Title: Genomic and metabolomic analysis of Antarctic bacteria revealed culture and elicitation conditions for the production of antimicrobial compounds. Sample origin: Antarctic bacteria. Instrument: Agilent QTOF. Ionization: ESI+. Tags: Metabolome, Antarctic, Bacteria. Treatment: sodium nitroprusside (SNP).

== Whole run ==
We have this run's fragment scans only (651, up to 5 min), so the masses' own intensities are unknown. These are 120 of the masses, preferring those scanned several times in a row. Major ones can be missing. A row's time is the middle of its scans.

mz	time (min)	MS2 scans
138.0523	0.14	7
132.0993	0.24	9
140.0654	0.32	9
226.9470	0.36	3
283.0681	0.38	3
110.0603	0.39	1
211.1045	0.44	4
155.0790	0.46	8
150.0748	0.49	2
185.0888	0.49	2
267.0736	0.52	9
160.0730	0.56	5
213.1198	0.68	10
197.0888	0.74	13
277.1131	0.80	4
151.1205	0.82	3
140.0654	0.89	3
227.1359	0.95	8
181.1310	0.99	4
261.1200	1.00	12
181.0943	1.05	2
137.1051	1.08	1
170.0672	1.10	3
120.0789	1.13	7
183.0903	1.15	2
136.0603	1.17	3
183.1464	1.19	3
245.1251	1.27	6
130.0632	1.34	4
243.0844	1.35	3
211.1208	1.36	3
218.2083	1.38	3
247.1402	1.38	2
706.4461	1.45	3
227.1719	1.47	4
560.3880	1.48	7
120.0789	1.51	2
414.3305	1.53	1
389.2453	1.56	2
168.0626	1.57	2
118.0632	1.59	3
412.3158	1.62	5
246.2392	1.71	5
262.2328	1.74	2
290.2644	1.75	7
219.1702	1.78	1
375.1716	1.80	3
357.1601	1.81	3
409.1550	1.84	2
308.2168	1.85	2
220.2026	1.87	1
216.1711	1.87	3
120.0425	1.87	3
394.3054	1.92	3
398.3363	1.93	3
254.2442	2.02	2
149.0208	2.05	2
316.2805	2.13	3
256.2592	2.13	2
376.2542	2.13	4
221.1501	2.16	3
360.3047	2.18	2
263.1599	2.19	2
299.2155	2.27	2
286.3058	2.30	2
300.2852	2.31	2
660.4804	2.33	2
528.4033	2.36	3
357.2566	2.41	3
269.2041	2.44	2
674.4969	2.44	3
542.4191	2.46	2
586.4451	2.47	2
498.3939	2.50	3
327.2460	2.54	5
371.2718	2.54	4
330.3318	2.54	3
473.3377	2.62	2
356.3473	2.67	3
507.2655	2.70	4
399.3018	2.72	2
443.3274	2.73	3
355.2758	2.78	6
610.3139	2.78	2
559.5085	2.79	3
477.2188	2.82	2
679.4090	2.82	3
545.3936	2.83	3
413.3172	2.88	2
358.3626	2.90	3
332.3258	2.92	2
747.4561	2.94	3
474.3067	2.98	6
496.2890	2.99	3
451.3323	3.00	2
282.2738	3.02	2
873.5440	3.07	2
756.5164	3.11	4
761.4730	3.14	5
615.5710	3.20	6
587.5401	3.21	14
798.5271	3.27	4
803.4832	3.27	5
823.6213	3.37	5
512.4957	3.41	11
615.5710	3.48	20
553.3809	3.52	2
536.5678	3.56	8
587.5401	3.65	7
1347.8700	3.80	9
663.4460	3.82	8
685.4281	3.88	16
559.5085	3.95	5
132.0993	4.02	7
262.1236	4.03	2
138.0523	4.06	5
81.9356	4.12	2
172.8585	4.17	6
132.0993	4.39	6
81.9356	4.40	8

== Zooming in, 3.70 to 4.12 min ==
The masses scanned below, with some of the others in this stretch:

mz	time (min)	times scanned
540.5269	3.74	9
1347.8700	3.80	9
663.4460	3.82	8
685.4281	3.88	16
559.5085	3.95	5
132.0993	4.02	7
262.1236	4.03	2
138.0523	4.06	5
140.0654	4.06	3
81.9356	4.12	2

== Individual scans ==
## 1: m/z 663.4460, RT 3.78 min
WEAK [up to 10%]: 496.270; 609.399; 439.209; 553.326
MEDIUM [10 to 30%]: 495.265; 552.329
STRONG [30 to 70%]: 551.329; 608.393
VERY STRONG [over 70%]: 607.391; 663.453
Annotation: Likely Tris(2,4-di-tert-butylphenyl)phosphate, CC(C)(C)c1ccc(OP(=O)(Oc2ccc(C(C)(C)C)cc2C(C)(C)C)Oc2ccc(C(C)(C)C)cc2C(C)(C)C)c(C(C)(C)C)c1 (C42H63O4P, [M+H]+). Likely class: Organic phosphoric acids and derivatives.
Annotated peaks: 495.265 C30H40O4P+; 551.329 C34H48O4P+; 607.391 C38H56O4P+ loss of C4H8; 609.399 C38H58O4P+ loss of C4H6; 663.453 C42H64O4P+ precursor
Ranked candidates for C42H63O4P [M+H]+: Tris(2,4-di-tert-butylphenyl)phosphate, CC(C)(C)c1ccc(OP(=O)(Oc2ccc(C(C)(C)C)cc2C(C)(C)C)Oc2ccc(C(C)(C)C)cc2C(C)(C)C)c(C(C)(C)C)c1 0.88; none of these 0.12

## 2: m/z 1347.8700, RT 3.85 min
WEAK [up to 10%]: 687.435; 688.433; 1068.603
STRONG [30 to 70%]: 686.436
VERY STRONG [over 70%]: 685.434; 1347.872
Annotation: Comes out with scan 1, and together they fit one molecule, C42H63O4P, as [M+H]+ there and [2M+Na]+ here. The ion is then C84H126NaO8P2+.

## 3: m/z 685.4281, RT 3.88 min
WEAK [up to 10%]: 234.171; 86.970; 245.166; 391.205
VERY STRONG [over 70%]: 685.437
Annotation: Appears at about the same time as scan 1, and the two masses fit one molecule, C42H63O4P, as [M+H]+ there and [M+Na]+ here. Likely Tris(2,4-di-tert-butylphenyl)phosphate, CC(C)(C)c1ccc(OP(=O)(Oc2ccc(C(C)(C)C)cc2C(C)(C)C)Oc2ccc(C(C)(C)C)cc2C(C)(C)C)c(C(C)(C)C)c1 (C42H63O4P, [M+Na]+). Likely class: Organic phosphoric acids and derivatives. Another ion of the same compound would help confirm this.

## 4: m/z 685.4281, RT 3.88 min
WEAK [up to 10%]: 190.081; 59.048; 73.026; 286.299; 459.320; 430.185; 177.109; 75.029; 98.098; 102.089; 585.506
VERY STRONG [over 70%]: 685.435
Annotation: Comes out with scan 1, and together they fit one molecule, C42H63O4P, as [M+H]+ there and [M+Na]+ here. That would make the ion C42H63NaO4P+.

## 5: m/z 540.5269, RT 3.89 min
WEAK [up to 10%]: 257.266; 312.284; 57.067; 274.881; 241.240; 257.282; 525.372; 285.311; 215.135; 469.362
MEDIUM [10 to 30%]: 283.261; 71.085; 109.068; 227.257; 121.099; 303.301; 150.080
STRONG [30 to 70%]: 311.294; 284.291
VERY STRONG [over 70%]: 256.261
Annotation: The ion is C34H70NO3+. This scan alone may not settle the call.
Annotated peaks: 71.085 C5H11+; 121.099 C9H13+; 256.261 C16H34NO+; 257.282 C17H37O+; 283.261 C18H35O2+; 311.294 C20H39O2+

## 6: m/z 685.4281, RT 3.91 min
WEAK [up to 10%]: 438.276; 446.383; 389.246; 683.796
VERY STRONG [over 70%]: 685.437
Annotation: Elutes with scan 1, and the two masses fit one molecule, C42H63O4P, as [M+H]+ there and [M+Na]+ here. So this ion is probably C42H63NaO4P+.

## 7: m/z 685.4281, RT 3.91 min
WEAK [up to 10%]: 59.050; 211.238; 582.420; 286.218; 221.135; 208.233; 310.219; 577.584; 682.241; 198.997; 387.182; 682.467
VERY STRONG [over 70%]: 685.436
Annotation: Appears at about the same time as scan 1, and together they fit one molecule, C42H63O4P, as [M+H]+ there and [M+Na]+ here. That would make the ion C42H63NaO4P+.

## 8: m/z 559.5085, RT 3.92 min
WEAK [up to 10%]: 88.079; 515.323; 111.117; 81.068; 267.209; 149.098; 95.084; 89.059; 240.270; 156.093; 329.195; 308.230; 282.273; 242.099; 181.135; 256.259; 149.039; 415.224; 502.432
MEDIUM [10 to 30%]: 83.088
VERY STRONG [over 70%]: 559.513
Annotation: By mass alone: 111.117 C8H15+, 89.059 C4H9O2+.

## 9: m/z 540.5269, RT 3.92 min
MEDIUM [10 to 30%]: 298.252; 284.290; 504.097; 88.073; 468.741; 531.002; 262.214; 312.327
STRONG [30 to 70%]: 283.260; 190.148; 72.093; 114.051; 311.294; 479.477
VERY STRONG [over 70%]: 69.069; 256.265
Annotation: Tentative composition C34H70NO3+. This scan alone may not settle the call.
Annotated peaks: 69.069 C5H9+; 256.265 C16H34NO+; 283.260 C18H35O2+; 311.294 C20H39O2+; 312.327 C20H42NO+; 479.477 C32H63O2+ loss of C2H7NO

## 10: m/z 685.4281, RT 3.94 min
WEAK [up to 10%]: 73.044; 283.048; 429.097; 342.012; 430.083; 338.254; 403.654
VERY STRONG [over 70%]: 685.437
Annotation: Elutes with scan 1, and the two masses fit one molecule, C42H63O4P, as [M+H]+ there and [M+Na]+ here. The ion is then C42H63NaO4P+.

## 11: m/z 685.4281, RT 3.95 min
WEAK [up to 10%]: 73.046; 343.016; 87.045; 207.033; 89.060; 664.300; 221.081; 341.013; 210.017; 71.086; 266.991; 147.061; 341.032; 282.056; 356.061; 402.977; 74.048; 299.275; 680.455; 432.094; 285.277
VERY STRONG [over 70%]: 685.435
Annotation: Elutes with scan 1, and the two masses fit one molecule, C42H63O4P, as [M+H]+ there and [M+Na]+ here. So this ion is probably C42H63NaO4P+.

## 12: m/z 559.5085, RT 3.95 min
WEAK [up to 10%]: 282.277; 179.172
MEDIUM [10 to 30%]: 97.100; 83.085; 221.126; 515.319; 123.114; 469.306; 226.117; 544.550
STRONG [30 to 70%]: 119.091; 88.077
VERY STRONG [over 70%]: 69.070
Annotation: By mass alone: 97.100 C7H13+, 88.077 C4H10NO+, 83.085 C6H11+, 69.070 C5H9+.

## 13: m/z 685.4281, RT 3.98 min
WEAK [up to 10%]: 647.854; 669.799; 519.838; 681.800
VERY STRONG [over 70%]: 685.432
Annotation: Appears at about the same time as scan 1, and the two masses fit one molecule, C42H63O4P, as [M+H]+ there and [M+Na]+ here. That would make the ion C42H63NaO4P+.

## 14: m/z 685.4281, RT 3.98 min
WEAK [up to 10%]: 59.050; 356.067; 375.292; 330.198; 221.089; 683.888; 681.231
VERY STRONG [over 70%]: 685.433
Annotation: Comes out with scan 1, and together they fit one molecule, C42H63O4P, as [M+H]+ there and [M+Na]+ here. That would make the ion C42H63NaO4P+.
Annotated peaks: 59.050 C3H7O+; 221.089 C7H19NaO4P+; 685.433 C42H63NaO4P+ precursor

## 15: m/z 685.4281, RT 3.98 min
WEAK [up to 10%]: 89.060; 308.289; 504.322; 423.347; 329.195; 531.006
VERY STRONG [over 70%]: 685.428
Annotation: Elutes with scan 1, and the two masses fit one molecule, C42H63O4P, as [M+H]+ there and [M+Na]+ here. So this ion is probably C42H63NaO4P+.

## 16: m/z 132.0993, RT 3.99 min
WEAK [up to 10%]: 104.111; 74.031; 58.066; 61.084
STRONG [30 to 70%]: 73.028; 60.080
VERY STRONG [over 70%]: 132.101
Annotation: C6H14NO2+; most likely C6H13NO2 as [M+H]+. No structure assigned.
Annotated peaks: 58.066 C3H8N+ loss of C3H6O2; 60.080 C3H10N+ loss of C3H4O2; 73.028 C3H5O2+ loss of C3H9N; 132.101 C6H14NO2+ precursor

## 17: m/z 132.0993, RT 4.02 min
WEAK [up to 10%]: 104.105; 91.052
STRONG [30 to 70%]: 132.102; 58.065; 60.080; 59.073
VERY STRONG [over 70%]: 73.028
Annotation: C6H14NO2+; most likely C6H13NO2 as [M+H]+. No structure assigned.
Annotated peaks: 58.065 C3H8N+ loss of C3H6O2; 60.080 C3H10N+ loss of C3H4O2; 73.028 C3H5O2+ loss of C3H9N; 132.102 C6H14NO2+ precursor

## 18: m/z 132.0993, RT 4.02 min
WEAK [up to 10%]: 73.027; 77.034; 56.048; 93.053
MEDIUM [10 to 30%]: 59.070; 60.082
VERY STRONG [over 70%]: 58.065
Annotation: C6H14NO2+; most likely C6H13NO2 as [M+H]+. No structure assigned.
Annotated peaks: 58.065 C3H8N+ loss of C3H6O2; 73.027 C3H5O2+ loss of C3H9N
Ranked candidates for C6H13NO2 [M+H]+: Alanine betaine, CC(C(=O)[O-])[N+](C)(C)C 0.11; none of these 0.89

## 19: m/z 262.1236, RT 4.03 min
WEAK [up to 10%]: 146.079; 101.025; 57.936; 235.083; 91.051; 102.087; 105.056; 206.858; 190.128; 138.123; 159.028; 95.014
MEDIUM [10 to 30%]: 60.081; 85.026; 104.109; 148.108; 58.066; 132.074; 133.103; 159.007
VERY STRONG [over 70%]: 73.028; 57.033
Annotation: By mass alone: 73.028 C3H5O2+, 60.081 C3H10N+, 58.066 C3H8N+, 57.033 C3H5O+.

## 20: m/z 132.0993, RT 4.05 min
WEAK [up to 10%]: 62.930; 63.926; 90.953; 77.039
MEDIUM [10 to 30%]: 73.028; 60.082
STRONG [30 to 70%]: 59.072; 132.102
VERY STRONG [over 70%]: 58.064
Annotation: C6H14NO2+; most likely C6H13NO2 as [M+H]+. No structure assigned.
Annotated peaks: 58.064 C3H8N+ loss of C3H6O2; 60.082 C3H10N+ loss of C3H4O2; 73.028 C3H5O2+ loss of C3H9N; 132.102 C6H14NO2+ precursor
Ranked candidates for C6H13NO2 [M+H]+: Alanine betaine, CC(C(=O)[O-])[N+](C)(C)C 0.11; none of these 0.89

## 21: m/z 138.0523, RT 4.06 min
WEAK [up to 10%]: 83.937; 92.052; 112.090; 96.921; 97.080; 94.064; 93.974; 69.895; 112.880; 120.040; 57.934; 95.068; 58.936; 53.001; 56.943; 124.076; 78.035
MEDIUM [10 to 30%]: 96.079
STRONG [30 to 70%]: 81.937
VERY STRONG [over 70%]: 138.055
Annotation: Tentative composition C7H8NO2+.

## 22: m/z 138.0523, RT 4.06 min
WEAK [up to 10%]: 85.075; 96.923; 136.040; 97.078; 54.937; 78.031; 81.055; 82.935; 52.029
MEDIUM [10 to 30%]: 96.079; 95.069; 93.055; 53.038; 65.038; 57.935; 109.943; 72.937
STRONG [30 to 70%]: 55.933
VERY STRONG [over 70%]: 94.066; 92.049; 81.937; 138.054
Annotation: Unknown.

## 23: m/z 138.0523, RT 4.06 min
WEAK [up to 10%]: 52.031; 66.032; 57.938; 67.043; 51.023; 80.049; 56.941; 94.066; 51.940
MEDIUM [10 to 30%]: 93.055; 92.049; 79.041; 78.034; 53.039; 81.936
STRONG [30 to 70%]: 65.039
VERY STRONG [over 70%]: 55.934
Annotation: By mass alone: 65.039 C5H5+, 53.039 C4H5+.

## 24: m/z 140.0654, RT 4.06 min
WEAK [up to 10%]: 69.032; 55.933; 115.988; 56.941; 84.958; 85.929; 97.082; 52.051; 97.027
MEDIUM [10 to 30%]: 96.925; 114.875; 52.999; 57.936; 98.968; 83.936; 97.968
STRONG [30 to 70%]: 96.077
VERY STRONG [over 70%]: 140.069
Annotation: Reads as inorganic or metal-containing ion. This scan alone may not settle the call.

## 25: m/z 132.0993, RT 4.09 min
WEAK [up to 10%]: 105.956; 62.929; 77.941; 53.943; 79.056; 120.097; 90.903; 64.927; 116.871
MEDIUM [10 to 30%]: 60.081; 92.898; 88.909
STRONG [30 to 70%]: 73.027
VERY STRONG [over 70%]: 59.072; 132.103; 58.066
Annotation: C6H14NO2+; most likely C6H13NO2 as [M+H]+. No structure assigned.
Annotated peaks: 58.066 C3H8N+ loss of C3H6O2; 60.081 C3H10N+ loss of C3H4O2; 73.027 C3H5O2+ loss of C3H9N; 132.103 C6H14NO2+ precursor
Ranked candidates for C6H13NO2 [M+H]+: Alanine betaine, CC(C(=O)[O-])[N+](C)(C)C 0.11; none of these 0.89

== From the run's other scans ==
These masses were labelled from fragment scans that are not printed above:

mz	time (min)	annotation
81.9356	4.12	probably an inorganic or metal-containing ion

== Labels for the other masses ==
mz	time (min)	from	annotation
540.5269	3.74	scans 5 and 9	probably C34H70NO3+
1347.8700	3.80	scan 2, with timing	probably [2M+Na]+ of the molecule that gives 663.4460 (likely Tris(2,4-di-tert-butylphenyl)phosphate), usually a lab contaminant
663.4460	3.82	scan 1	likely Tris(2,4-di-tert-butylphenyl)phosphate, C42H63O4P [M+H]+, usually a lab contaminant
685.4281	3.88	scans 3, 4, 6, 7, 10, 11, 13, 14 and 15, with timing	probably [M+Na]+ of the molecule that gives 663.4460 (likely Tris(2,4-di-tert-butylphenyl)phosphate), usually a lab contaminant
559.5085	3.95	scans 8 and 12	unassigned
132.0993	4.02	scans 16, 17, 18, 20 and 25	probably C6H13NO2 [M+H]+
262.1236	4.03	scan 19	unassigned
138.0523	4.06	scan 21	tentatively C7H8NO2+
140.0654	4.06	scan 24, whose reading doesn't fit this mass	unassigned

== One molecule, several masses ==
- At 3.82 min, 3 masses probably come from one molecule, likely Tris(2,4-di-tert-butylphenyl)phosphate (C42H63O4P), usually a lab contaminant: 663.4460 [M+H]+, 685.4281 [M+Na]+ and 1347.8700 [2M+Na]+.